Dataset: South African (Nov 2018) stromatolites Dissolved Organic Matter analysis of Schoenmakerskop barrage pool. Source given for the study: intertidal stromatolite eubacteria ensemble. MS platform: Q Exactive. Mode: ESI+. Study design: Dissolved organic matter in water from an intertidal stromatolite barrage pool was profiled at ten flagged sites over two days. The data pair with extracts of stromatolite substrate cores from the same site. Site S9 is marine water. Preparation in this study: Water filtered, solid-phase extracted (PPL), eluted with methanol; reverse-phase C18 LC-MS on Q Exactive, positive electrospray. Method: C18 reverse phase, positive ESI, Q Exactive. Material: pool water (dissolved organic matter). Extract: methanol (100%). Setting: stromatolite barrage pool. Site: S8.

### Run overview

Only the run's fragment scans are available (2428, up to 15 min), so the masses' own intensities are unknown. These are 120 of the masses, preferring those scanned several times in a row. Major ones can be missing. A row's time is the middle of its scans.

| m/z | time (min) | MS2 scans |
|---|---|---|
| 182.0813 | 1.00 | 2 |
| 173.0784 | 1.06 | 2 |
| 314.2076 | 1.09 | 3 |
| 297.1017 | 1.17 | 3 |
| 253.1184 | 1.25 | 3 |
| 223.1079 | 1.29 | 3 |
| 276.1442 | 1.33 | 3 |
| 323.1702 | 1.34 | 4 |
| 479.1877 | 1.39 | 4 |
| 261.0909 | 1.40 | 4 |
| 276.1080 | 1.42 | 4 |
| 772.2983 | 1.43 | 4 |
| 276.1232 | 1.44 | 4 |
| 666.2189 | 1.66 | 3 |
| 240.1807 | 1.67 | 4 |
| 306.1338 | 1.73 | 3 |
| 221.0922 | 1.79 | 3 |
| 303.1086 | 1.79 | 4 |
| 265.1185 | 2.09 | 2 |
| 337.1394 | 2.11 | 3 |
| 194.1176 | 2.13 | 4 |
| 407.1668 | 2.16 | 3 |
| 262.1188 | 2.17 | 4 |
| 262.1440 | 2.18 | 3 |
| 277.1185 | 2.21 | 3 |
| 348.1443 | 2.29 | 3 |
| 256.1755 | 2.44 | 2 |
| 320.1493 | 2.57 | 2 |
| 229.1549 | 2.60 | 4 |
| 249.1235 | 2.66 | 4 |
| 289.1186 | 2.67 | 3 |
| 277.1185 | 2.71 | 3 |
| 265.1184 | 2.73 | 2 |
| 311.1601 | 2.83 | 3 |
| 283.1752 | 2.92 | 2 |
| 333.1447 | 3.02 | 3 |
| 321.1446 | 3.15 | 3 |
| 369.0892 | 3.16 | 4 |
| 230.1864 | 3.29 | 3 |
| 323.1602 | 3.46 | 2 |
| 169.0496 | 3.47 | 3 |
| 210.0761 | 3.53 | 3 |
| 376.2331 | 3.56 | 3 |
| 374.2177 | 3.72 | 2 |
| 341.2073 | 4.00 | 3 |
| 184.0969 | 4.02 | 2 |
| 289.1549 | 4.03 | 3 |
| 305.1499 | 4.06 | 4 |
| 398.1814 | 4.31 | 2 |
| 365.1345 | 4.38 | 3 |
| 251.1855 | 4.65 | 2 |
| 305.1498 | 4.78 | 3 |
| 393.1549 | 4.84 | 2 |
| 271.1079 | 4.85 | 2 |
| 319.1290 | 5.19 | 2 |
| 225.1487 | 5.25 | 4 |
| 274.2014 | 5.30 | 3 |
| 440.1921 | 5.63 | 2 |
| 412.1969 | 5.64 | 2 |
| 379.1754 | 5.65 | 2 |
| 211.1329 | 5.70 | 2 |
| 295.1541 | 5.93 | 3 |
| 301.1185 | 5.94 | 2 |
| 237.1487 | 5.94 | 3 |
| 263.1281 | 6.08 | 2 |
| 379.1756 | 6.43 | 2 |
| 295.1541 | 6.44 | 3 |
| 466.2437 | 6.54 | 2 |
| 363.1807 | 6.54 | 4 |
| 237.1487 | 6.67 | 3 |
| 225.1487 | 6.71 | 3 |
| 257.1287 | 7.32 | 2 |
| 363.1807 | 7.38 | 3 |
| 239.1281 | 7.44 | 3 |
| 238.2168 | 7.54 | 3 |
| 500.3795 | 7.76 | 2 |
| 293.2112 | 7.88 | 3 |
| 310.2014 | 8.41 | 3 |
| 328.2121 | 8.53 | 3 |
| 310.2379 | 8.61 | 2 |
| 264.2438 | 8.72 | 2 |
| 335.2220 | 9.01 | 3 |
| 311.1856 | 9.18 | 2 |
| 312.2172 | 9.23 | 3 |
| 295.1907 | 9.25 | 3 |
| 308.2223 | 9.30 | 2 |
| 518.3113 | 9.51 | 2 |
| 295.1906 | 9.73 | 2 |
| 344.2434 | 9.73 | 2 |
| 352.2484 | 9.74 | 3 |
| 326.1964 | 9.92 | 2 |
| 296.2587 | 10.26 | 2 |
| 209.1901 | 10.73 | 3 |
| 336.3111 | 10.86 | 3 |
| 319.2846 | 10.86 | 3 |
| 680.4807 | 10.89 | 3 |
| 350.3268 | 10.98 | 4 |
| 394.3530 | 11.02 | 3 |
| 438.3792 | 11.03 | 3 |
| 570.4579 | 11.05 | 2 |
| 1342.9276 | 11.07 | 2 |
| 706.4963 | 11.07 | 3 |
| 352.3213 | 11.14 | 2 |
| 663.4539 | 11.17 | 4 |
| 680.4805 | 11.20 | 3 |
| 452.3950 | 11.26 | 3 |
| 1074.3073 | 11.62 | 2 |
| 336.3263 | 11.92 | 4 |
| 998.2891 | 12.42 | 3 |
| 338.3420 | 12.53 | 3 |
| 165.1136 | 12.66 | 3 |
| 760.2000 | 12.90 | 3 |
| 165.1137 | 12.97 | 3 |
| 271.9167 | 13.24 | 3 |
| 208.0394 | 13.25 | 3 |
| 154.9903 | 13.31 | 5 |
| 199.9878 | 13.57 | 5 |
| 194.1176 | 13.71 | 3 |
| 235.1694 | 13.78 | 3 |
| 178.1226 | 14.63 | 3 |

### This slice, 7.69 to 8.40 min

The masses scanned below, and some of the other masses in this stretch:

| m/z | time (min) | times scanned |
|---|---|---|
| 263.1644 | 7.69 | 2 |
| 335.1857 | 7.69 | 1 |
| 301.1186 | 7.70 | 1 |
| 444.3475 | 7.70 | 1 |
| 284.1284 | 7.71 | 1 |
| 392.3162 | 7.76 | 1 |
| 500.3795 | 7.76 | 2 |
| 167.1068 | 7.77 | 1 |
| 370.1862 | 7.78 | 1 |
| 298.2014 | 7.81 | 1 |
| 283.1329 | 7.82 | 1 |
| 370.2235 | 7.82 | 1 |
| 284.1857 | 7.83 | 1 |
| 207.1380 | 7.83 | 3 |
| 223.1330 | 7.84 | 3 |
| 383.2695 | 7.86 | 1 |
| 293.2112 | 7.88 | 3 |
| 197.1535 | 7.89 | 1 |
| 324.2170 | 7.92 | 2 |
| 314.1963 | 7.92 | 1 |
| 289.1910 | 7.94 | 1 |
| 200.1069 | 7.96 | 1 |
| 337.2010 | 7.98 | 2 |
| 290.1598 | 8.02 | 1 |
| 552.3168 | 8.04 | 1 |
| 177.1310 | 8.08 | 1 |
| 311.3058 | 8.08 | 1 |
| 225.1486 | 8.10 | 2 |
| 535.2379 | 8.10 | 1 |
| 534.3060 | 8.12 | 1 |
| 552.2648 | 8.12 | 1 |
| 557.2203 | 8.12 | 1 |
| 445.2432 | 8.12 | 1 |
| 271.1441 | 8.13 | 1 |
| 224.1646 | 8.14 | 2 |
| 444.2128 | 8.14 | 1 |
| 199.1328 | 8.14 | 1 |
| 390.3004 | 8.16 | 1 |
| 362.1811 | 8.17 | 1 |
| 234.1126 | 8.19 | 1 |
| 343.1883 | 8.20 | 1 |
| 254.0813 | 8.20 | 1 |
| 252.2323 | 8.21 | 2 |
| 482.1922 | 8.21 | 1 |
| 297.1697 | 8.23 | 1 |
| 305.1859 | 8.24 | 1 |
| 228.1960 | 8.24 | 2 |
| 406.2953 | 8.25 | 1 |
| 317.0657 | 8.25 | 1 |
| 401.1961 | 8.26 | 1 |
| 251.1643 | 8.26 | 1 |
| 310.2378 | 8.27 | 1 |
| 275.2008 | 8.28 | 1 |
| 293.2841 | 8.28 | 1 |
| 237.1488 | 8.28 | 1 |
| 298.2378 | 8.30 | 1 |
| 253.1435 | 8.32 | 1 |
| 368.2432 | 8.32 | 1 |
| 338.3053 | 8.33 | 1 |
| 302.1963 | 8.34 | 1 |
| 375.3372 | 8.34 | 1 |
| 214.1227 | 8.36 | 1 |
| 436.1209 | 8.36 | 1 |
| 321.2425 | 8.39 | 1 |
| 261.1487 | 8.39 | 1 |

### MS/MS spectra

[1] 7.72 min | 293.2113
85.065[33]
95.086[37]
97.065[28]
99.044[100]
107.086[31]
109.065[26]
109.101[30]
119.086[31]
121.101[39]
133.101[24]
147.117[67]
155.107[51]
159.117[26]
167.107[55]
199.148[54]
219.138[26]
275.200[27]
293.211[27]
The ion is C18H29O3+.
Fragment ions: 293.211 = C18H29O3+ precursor; 275.200 = C18H27O2+ (H2O lost); 219.138 = C14H19O2+ (C4H10O lost); 199.148 = C15H19+; 167.107 = C10H15O2+; 159.117 = C12H15+; 155.107 = C9H15O2+; 147.117 = C11H15+; 119.086 = C9H11+; 109.101 = C8H13+; 109.065 = C7H9O+; 107.086 = C8H11+; 99.044 = C5H7O2+; 97.065 = C6H9O+; 95.086 = C7H11+; 85.065 = C5H9O+

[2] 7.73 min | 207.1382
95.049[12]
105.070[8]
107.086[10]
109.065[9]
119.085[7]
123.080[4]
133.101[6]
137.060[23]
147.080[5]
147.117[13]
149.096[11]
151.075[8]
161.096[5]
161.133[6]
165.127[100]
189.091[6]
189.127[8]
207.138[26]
The ion is C13H19O2+.
Fragment ions: 207.138 = C13H19O2+ precursor; 189.127 = C13H17O+ (H2O lost); 165.127 = C11H17O+ (C2H2O lost); 161.133 = C12H17+ (CH2O2 lost); 161.096 = C11H13O+ (C2H6O lost); 151.075 = C9H11O2+ (C4H8 lost); 149.096 = C10H13O+ (C3H6O lost); 147.117 = C11H15+ (C2H4O2 lost); 147.080 = C10H11O+ (C3H8O lost); 137.060 = C8H9O2+ (C5H10 lost); 123.080 = C8H11O+ (C5H8O lost); 119.085 = C9H11+ (C4H8O2 lost); 109.065 = C7H9O+ (C6H10O lost); 107.086 = C8H11+; 105.070 = C8H9+; 95.049 = C6H7O+

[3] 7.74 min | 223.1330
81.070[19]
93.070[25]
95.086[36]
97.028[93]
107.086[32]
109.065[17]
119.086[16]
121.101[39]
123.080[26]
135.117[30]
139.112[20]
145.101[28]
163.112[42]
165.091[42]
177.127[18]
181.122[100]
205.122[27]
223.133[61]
The ion is C13H19O3+.
Fragment ions: 223.133 = C13H19O3+ precursor; 205.122 = C13H17O2+ (H2O lost); 181.122 = C11H17O2+ (C2H2O lost); 177.127 = C12H17O+ (CH2O2 lost); 165.091 = C10H13O2+ (C3H6O lost); 163.112 = C11H15O+ (C2H4O2 lost); 145.101 = C11H13+ (C2H6O3 lost); 139.112 = C9H15O+ (C4H4O2 lost); 135.117 = C10H15+ (C3H4O3 lost); 123.080 = C8H11O+; 119.086 = C9H11+; 109.065 = C7H9O+; 107.086 = C8H11+; 97.028 = C5H5O2+; 95.086 = C7H11+; 93.070 = C7H9+; 81.070 = C6H9+

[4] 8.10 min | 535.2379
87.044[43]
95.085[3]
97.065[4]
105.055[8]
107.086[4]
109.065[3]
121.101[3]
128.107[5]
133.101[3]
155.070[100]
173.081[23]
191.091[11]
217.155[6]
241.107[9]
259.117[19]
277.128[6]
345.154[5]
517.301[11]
Likely CC(O)CC(=O)OC(C)CC(=O)OC(C)CC(=O)OC(C)CC(=O)OC(C)CC(=O)OC(C)CC(=O)O (C24H38O13, [M+H]+).
Fragment ions: 345.154 = C16H25O8+; 277.128 = C12H21O7+; 259.117 = C12H19O6+; 241.107 = C12H17O5+; 191.091 = C8H15O5+; 173.081 = C8H13O4+; 155.070 = C8H11O3+; 107.086 = C8H11+; 105.055 = C4H9O3+; 87.044 = C4H7O2+
Candidates for C24H38O13 [M+H]+, with the chance of each: CC(O)CC(=O)OC(C)CC(=O)OC(C)CC(=O)OC(C)CC(=O)OC(C)CC(=O)OC(C)CC(=O)O (0.71); not listed (0.29)

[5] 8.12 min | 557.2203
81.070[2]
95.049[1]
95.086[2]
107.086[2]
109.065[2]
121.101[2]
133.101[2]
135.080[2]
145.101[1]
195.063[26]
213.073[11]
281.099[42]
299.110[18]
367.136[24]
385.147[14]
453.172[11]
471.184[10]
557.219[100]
Comes out with scan 4, and together they fit one molecule, C24H38O13, as [M+H]+ there and [M+Na]+ here. Likely CC(O)CC(=O)OC(C)CC(=O)OC(C)CC(=O)OC(C)CC(=O)OC(C)CC(=O)OC(C)CC(=O)O (C24H38O13, [M+Na]+).
Fragment ions: 557.219 = C24H38NaO13+ precursor; 471.184 = C20H32NaO11+ (C4H6O2 lost); 453.172 = C20H30NaO10+; 385.147 = C16H26NaO9+; 367.136 = C16H24NaO8+; 299.110 = C12H20NaO7+; 281.099 = C12H18NaO6+; 213.073 = C8H14NaO5+; 195.063 = C8H12NaO4+; 135.080 = C9H11O+; 107.086 = C8H11+; 95.086 = C7H11+
Candidates for C24H38O13 [M+Na]+, with the chance of each: CC(O)CC(=O)OC(C)CC(=O)OC(C)CC(=O)OC(C)CC(=O)OC(C)CC(=O)OC(C)CC(=O)O (0.78); not listed (0.22)

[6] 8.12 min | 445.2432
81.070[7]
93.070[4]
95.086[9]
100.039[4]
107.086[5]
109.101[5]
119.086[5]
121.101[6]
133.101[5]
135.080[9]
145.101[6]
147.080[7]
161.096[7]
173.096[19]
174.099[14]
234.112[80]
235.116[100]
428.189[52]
Tentative composition C22H37O9+. This ion alone may not settle the call. Some main peaks are unassigned, so the spectrum may be mixed.

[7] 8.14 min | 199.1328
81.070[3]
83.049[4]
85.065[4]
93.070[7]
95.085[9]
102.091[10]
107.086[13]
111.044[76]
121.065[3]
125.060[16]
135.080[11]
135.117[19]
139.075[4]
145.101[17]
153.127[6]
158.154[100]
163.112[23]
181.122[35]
Likely formula C11H18O3 ([M+H]+, ion C11H19O3+).
Fragment ions: 181.122 = C11H17O2+ (H2O lost); 163.112 = C11H15O+ (2 H2O lost); 153.127 = C10H17O+ (CH2O2 lost); 145.101 = C11H13+ (3 H2O lost); 135.117 = C10H15+ (CH2O2 + H2O lost); 135.080 = C9H11O+; 125.060 = C7H9O2+ (C4H10O lost); 111.044 = C6H7O2+ (C5H12O lost); 107.086 = C8H11+ (C3H8O3 lost); 95.085 = C7H11+; 93.070 = C7H9+

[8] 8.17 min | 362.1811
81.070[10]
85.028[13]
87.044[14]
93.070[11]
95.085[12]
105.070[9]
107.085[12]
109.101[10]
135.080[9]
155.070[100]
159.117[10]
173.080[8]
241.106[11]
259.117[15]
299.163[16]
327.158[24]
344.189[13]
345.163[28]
By mass alone: 159.117 C12H15+, 155.070 C8H11O3+, 135.080 C9H11O+, 109.101 C8H13+, 107.085 C8H11+, 105.070 C8H9+, 95.085 C7H11+, 93.070 C7H9+, 87.044 C4H7O2+, 85.028 C4H5O2+, 81.070 C6H9+. Tentative formulas, best first: C16H28NO8+ 0.39.

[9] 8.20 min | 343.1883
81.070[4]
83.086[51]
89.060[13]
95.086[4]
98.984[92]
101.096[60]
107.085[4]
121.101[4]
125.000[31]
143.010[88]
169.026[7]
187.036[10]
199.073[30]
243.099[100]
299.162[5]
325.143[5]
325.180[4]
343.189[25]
[M+H]+ of C14H31O7P; best candidate, uncertain: bis(2-butoxyethyl) 2-hydroxyethyl phosphate, CCCCOCCOP(=O)(OCCO)OCCOCCCC.
Fragment ions: 343.189 = C14H32O7P+ precursor; 299.162 = C12H28O6P+ (C2H4O lost); 243.099 = C8H20O6P+; 199.073 = C6H16O5P+; 187.036 = C4H12O6P+; 169.026 = C4H10O5P+; 143.010 = C2H8O5P+; 125.000 = C2H6O4P+; 101.096 = C6H13O+; 98.984 = H4O4P+; 95.086 = C7H11+; 89.060 = C4H9O2+; 83.086 = C6H11+
Candidates for C14H31O7P [M+H]+, with the chance of each: bis(2-butoxyethyl) 2-hydroxyethyl phosphate, CCCCOCCOP(=O)(OCCO)OCCOCCCC (0.63); CCCCOCCOCCOP(=O)(O)OCCOCCCC (in silico) (0.05); not listed (0.32)

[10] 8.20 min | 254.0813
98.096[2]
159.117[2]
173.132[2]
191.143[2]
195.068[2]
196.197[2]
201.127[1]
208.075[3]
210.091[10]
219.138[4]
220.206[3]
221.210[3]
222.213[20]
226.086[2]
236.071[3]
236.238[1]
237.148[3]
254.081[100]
Tentative composition C15H12NO3+. A better scan would help confirm this.

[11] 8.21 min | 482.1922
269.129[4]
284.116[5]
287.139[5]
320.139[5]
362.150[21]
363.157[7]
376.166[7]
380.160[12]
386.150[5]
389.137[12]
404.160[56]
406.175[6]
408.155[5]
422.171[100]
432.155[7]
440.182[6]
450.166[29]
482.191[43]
Likely formula C25H27N3O7 ([M+H]+, ion C25H28N3O7+).
Fragment ions: 482.191 = C25H28N3O7+ precursor; 450.166 = C24H24N3O6+ (CH4O lost); 440.182 = C23H26N3O6+ (C2H2O lost); 432.155 = C24H22N3O5+; 422.171 = C23H24N3O5+ (C2H4O2 lost); 408.155 = C22H22N3O5+ (C3H6O2 lost); 406.175 = C23H24N3O4+ (C2H4O3 lost); 404.160 = C23H22N3O4+ (C2H6O3 lost); 389.137 = C24H21O5+ (CH7N3O2 lost); 386.150 = C23H20N3O3+; 380.160 = C21H22N3O4+; 376.166 = C22H22N3O3+; 362.150 = C21H20N3O3+; 320.139 = C19H18N3O2+; 287.139 = C16H19N2O3+; 269.129 = C16H17N2O2+

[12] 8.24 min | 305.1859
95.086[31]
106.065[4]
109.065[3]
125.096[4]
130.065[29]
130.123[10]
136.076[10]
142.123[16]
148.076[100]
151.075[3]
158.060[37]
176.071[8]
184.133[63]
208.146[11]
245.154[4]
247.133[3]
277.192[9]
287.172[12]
Likely formula C17H24N2O3 ([M+H]+, ion C17H25N2O3+).
Fragment ions: 277.192 = C16H25N2O2+ (CO lost); 208.146 = C13H20O2+•; 184.133 = C10H18NO2+; 176.071 = C10H10NO2+; 158.060 = C10H8NO+; 148.076 = C9H10NO+; 142.123 = C8H16NO+; 136.076 = C8H10NO+; 130.123 = C7H16NO+; 130.065 = C9H8N+; 95.086 = C7H11+

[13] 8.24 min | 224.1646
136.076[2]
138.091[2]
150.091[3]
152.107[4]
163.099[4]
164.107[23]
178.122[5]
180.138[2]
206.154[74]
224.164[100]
Likely formula C13H21NO2 ([M+H]+, ion C13H22NO2+).
Fragment ions: 224.164 = C13H22NO2+ precursor; 206.154 = C13H20NO+ (H2O lost); 178.122 = C11H16NO+ (C2H6O lost); 164.107 = C10H14NO+ (C3H8O lost); 152.107 = C9H14NO+ (C4H8O lost)

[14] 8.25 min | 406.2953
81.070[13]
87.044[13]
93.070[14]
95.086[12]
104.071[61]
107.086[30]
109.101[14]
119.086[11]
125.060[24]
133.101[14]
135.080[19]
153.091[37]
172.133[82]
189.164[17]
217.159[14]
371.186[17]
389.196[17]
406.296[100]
Likely formula C24H39NO4 ([M+H]+, ion C24H40NO4+).
Fragment ions: 406.296 = C24H40NO4+ precursor; 217.159 = C15H21O+; 189.164 = C14H21+; 172.133 = C9H18NO2+; 153.091 = C9H13O2+; 135.080 = C9H11O+; 125.060 = C7H9O2+; 119.086 = C9H11+; 109.101 = C8H13+; 107.086 = C8H11+; 104.071 = C4H10NO2+; 95.086 = C7H11+; 93.070 = C7H9+; 87.044 = C4H7O2+; 81.070 = C6H9+

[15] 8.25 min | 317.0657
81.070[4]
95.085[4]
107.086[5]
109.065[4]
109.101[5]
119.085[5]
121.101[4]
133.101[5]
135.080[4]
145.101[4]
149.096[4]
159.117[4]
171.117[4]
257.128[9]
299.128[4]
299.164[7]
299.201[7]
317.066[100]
Tentative composition C16H13O7+. This spectrum alone may not be enough to confirm it.

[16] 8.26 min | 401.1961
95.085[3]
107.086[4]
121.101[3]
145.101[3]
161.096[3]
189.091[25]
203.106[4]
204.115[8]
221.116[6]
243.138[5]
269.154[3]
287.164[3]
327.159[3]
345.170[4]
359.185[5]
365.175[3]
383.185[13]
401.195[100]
The ion is C23H29O6+.
Fragment ions: 401.195 = C23H29O6+ precursor; 383.185 = C23H27O5+ (H2O lost); 365.175 = C23H25O4+ (2 H2O lost); 359.185 = C21H27O5+ (C2H2O lost); 345.170 = C20H25O5+ (C3H4O lost); 327.159 = C20H23O4+ (C3H6O2 lost); 287.164 = C18H23O3+; 269.154 = C18H21O2+; 243.138 = C16H19O2+; 221.116 = C13H17O3+; 204.115 = C13H16O2+•; 203.106 = C13H15O2+; 189.091 = C12H13O2+; 161.096 = C11H13O+; 145.101 = C11H13+; 107.086 = C8H11+; 95.085 = C7H11+

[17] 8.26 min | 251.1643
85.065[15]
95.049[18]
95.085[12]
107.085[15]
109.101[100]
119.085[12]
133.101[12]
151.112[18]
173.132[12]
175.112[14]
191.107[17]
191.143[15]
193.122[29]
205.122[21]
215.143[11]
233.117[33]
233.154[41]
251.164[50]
The ion is C15H23O3+.
Fragment ions: 251.164 = C15H23O3+ precursor; 233.154 = C15H21O2+ (H2O lost); 215.143 = C15H19O+ (2 H2O lost); 205.122 = C13H17O2+ (C2H6O lost); 193.122 = C12H17O2+ (C3H6O lost); 191.143 = C13H19O+ (C2H4O2 lost); 191.107 = C12H15O2+ (C3H8O lost); 175.112 = C12H15O+ (C3H8O2 lost); 173.132 = C13H17+ (C2H6O3 lost); 151.112 = C10H15O+; 119.085 = C9H11+; 109.101 = C8H13+; 107.085 = C8H11+; 95.085 = C7H11+; 95.049 = C6H7O+; 85.065 = C5H9O+

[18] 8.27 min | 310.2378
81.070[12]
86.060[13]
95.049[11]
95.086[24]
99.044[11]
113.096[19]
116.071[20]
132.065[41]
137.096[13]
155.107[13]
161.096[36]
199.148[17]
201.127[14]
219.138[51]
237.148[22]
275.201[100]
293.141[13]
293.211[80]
The ion is C18H32NO3+.
Fragment ions: 293.211 = C18H29O3+ (NH3 lost); 275.201 = C18H27O2+ (H2O + NH3 lost); 237.148 = C14H21O3+ (C4H11N lost); 199.148 = C15H19+; 161.096 = C11H13O+; 155.107 = C9H15O2+; 137.096 = C9H13O+; 113.096 = C7H13O+; 99.044 = C5H7O2+; 95.086 = C7H11+; 95.049 = C6H7O+; 81.070 = C6H9+

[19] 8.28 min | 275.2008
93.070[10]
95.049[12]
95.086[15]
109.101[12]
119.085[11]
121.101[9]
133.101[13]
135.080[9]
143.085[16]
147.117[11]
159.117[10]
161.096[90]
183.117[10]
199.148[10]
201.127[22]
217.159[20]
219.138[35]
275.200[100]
The ion is C18H27O2+.
Fragment ions: 275.200 = C18H27O2+ precursor; 219.138 = C14H19O2+ (C4H8 lost); 217.159 = C15H21O+ (C3H6O lost); 201.127 = C14H17O+ (C4H10O lost); 199.148 = C15H19+ (C3H8O2 lost); 161.096 = C11H13O+; 159.117 = C12H15+; 147.117 = C11H15+; 143.085 = C11H11+; 135.080 = C9H11O+; 119.085 = C9H11+; 109.101 = C8H13+; 95.086 = C7H11+; 95.049 = C6H7O+; 93.070 = C7H9+

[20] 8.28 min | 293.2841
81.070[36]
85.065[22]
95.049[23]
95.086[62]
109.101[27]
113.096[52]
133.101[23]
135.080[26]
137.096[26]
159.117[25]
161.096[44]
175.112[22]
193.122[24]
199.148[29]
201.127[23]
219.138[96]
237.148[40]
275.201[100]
By mass alone: 137.096 C9H13O+, 113.096 C7H13O+, 109.101 C8H13+, 95.086 C7H11+, 95.049 C6H7O+, 85.065 C5H9O+, 81.070 C6H9+.

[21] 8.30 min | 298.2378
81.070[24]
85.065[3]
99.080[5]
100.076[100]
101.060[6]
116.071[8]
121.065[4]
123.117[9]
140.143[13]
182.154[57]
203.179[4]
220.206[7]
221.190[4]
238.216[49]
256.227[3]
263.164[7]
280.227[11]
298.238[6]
Likely formula C17H31NO3 ([M+H]+, ion C17H32NO3+).
Fragment ions: 298.238 = C17H32NO3+ precursor; 280.227 = C17H30NO2+ (H2O lost); 238.216 = C15H28NO+ (C2H4O2 lost); 221.190 = C15H25O+ (C2H7NO2 lost); 220.206 = C15H26N+ (C2H6O3 lost); 182.154 = C11H20NO+; 140.143 = C9H18N+; 123.117 = C9H15+; 121.065 = C8H9O+; 116.071 = C5H10NO2+; 101.060 = C5H9O2+; 100.076 = C5H10NO+; 99.080 = C6H11O+; 81.070 = C6H9+

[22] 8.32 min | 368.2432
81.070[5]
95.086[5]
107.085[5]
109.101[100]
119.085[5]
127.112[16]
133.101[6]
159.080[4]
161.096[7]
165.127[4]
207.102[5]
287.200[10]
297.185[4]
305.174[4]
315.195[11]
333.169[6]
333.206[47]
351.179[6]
The ion is C20H34NO5+.
Fragment ions: 333.206 = C20H29O4+ (H2O + NH3 lost); 315.195 = C20H27O3+ (2 H2O + NH3 lost); 305.174 = C18H25O4+; 297.185 = C20H25O2+; 287.200 = C19H27O2+; 207.102 = C12H15O3+; 165.127 = C11H17O+; 161.096 = C11H13O+; 159.080 = C11H11O+; 127.112 = C8H15O+; 119.085 = C9H11+; 109.101 = C8H13+; 107.085 = C8H11+; 95.086 = C7H11+; 81.070 = C6H9+

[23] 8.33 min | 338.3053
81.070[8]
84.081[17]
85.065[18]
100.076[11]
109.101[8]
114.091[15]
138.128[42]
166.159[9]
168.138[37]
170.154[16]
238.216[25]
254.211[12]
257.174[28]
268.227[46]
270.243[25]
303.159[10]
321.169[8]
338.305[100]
The ion is C21H40NO2+.
Fragment ions: 338.305 = C21H40NO2+ precursor; 270.243 = C16H32NO2+ (C5H8 lost); 268.227 = C16H30NO2+ (C5H10 lost); 254.211 = C15H28NO2+ (C6H12 lost); 238.216 = C15H28NO+; 170.154 = C10H20NO+; 168.138 = C10H18NO+; 166.159 = C11H20N+; 138.128 = C9H16N+; 114.091 = C6H12NO+; 109.101 = C8H13+; 100.076 = C5H10NO+; 85.065 = C5H9O+; 84.081 = C5H10N+; 81.070 = C6H9+

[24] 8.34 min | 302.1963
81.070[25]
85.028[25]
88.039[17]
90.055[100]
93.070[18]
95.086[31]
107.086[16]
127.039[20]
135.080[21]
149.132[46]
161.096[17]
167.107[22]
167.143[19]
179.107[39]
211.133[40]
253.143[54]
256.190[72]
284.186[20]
Likely formula C15H27NO5 ([M+H]+, ion C15H28NO5+).
Fragment ions: 284.186 = C15H26NO4+ (H2O lost); 256.190 = C14H26NO3+ (CH2O2 lost); 253.143 = C14H21O4+; 211.133 = C12H19O3+ (C3H9NO2 lost); 167.143 = C11H19O+; 167.107 = C10H15O2+; 161.096 = C11H13O+; 149.132 = C11H17+; 135.080 = C9H11O+; 127.039 = C6H7O3+; 107.086 = C8H11+; 95.086 = C7H11+; 93.070 = C7H9+; 90.055 = C3H8NO2+; 88.039 = C3H6NO2+; 85.028 = C4H5O2+; 81.070 = C6H9+

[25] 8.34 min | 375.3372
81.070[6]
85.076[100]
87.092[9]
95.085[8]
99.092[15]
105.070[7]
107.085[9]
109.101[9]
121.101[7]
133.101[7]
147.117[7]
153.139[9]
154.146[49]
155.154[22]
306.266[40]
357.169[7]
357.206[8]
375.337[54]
Tentative composition C24H43N2O+.
Fragment ions: 375.337 = C24H43N2O+ precursor; 306.266 = C19H34N2O+•; 155.154 = C9H19N2+; 153.139 = C9H17N2+; 147.117 = C11H15+; 109.101 = C8H13+; 107.085 = C8H11+; 105.070 = C8H9+; 99.092 = C5H11N2+; 95.085 = C7H11+; 87.092 = C4H11N2+; 85.076 = C4H9N2+; 81.070 = C6H9+

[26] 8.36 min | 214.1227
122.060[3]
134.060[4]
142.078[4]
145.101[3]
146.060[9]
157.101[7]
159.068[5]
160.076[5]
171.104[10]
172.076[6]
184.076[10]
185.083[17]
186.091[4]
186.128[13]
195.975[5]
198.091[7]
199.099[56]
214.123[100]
The ion is C14H16NO+.
Fragment ions: 214.123 = C14H16NO+ precursor; 199.099 = C13H13NO+•; 198.091 = C13H12NO+ (CH4 lost); 186.128 = C13H16N+ (CO lost); 186.091 = C12H12NO+ (C2H4 lost); 185.083 = C12H11NO+•; 184.076 = C12H10NO+ (C2H6 lost); 172.076 = C11H10NO+ (C3H6 lost); 171.104 = C12H13N+•; 160.076 = C10H10NO+ (C4H6 lost); 157.101 = C12H13+ (C2H3NO lost); 146.060 = C9H8NO+ (C5H8 lost); 145.101 = C11H13+ (C3H3NO lost); 134.060 = C8H8NO+ (C6H8 lost); 122.060 = C7H8NO+ (C7H8 lost)

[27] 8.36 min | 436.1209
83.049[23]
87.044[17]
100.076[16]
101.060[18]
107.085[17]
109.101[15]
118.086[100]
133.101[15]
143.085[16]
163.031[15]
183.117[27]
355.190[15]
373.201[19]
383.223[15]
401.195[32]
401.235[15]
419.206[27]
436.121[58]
By mass alone: 143.085 C11H11+, 118.086 C5H12NO2+, 109.101 C8H13+, 107.085 C8H11+, 101.060 C5H9O2+, 100.076 C5H10NO+, 87.044 C4H7O2+, 83.049 C5H7O+.

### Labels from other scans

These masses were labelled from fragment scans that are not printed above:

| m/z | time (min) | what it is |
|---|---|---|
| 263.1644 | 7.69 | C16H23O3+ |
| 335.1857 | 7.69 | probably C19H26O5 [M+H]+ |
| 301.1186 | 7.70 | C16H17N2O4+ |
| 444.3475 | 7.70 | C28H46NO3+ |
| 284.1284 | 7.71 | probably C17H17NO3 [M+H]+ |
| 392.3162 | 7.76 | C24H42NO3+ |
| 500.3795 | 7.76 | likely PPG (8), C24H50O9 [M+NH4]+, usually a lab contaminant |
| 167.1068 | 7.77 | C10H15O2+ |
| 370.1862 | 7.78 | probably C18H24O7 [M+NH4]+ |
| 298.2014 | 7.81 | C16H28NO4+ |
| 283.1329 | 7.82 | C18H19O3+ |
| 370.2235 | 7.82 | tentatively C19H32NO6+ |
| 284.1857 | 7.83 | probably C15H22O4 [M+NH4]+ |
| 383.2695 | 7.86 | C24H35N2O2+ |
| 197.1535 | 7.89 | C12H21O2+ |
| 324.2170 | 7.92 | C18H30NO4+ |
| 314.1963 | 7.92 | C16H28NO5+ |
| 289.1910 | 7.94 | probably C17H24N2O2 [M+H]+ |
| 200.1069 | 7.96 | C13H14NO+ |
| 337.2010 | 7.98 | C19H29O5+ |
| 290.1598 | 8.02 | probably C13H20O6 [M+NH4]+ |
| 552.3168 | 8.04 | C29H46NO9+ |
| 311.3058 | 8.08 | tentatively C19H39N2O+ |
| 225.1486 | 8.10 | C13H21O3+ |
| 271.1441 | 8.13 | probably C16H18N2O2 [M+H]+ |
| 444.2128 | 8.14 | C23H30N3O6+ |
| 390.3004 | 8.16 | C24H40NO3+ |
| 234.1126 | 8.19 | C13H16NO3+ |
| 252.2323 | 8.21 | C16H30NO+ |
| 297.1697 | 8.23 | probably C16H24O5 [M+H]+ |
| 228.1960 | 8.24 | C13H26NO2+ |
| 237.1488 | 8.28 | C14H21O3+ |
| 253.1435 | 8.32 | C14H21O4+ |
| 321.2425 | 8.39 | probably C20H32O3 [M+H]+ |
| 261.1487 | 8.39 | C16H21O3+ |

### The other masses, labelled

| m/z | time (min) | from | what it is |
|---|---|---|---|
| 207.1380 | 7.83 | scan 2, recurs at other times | C13H19O2+ (perhaps background, or a peak's tail) |
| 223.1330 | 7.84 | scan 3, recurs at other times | C13H19O3+ (perhaps background, or a peak's tail) |
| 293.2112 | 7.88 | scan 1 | C18H29O3+ |
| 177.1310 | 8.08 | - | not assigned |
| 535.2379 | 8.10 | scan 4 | likely CC(O)CC(=O)OC(C)CC(=O)OC(C)CC(=O)OC(C)CC(=O)OC(C)CC(=O)OC(C)CC(=O)O, C24H38O13 [M+H]+, usually a lab contaminant |
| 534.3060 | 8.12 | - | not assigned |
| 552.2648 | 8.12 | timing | probably [M+NH4]+ of the molecule that gives 535.2379 (C24H38O13), usually a lab contaminant |
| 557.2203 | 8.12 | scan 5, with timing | probably [M+Na]+ of the molecule that gives 535.2379 (C24H38O13), usually a lab contaminant |
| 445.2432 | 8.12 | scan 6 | tentatively C22H37O9+ (the spectrum may be mixed) |
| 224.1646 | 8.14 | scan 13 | probably C13H21NO2 [M+H]+ |
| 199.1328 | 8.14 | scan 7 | probably C11H18O3 [M+H]+ |
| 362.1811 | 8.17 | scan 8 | not assigned |
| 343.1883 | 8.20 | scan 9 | tentatively bis(2-butoxyethyl) 2-hydroxyethyl phosphate, C14H31O7P [M+H]+, usually a lab contaminant |
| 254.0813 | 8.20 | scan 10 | tentatively C15H12NO3+ |
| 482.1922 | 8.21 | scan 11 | probably C25H27N3O7 [M+H]+ |
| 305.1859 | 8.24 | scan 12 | probably C17H24N2O3 [M+H]+ |
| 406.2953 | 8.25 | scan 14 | probably C24H39NO4 [M+H]+ |
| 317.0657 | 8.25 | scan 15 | tentatively C16H13O7+ |
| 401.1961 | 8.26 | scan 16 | C23H29O6+ |
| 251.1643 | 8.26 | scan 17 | C15H23O3+ |
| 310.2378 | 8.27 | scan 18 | C18H32NO3+ |
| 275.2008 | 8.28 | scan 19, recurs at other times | C18H27O2+ (perhaps background, or a peak's tail) |
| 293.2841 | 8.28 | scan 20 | not assigned |
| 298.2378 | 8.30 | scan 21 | probably C17H31NO3 [M+H]+ |
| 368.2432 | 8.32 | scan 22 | C20H34NO5+ |
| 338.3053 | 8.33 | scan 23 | C21H40NO2+ |
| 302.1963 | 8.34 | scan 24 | probably C15H27NO5 [M+H]+ |
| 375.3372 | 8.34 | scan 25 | tentatively C24H43N2O+ |
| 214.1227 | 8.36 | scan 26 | C14H16NO+ |
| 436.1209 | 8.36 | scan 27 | not assigned |

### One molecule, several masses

- At 8.10 min, 3 masses probably come from one molecule, likely CC(O)CC(=O)OC(C)CC(=O)OC(C)CC(=O)OC(C)CC(=O)OC(C)CC(=O)OC(C)CC(=O)O (C24H38O13), usually a lab contaminant: 535.2379 [M+H]+, 557.2203 [M+Na]+ and 552.2648 [M+NH4]+.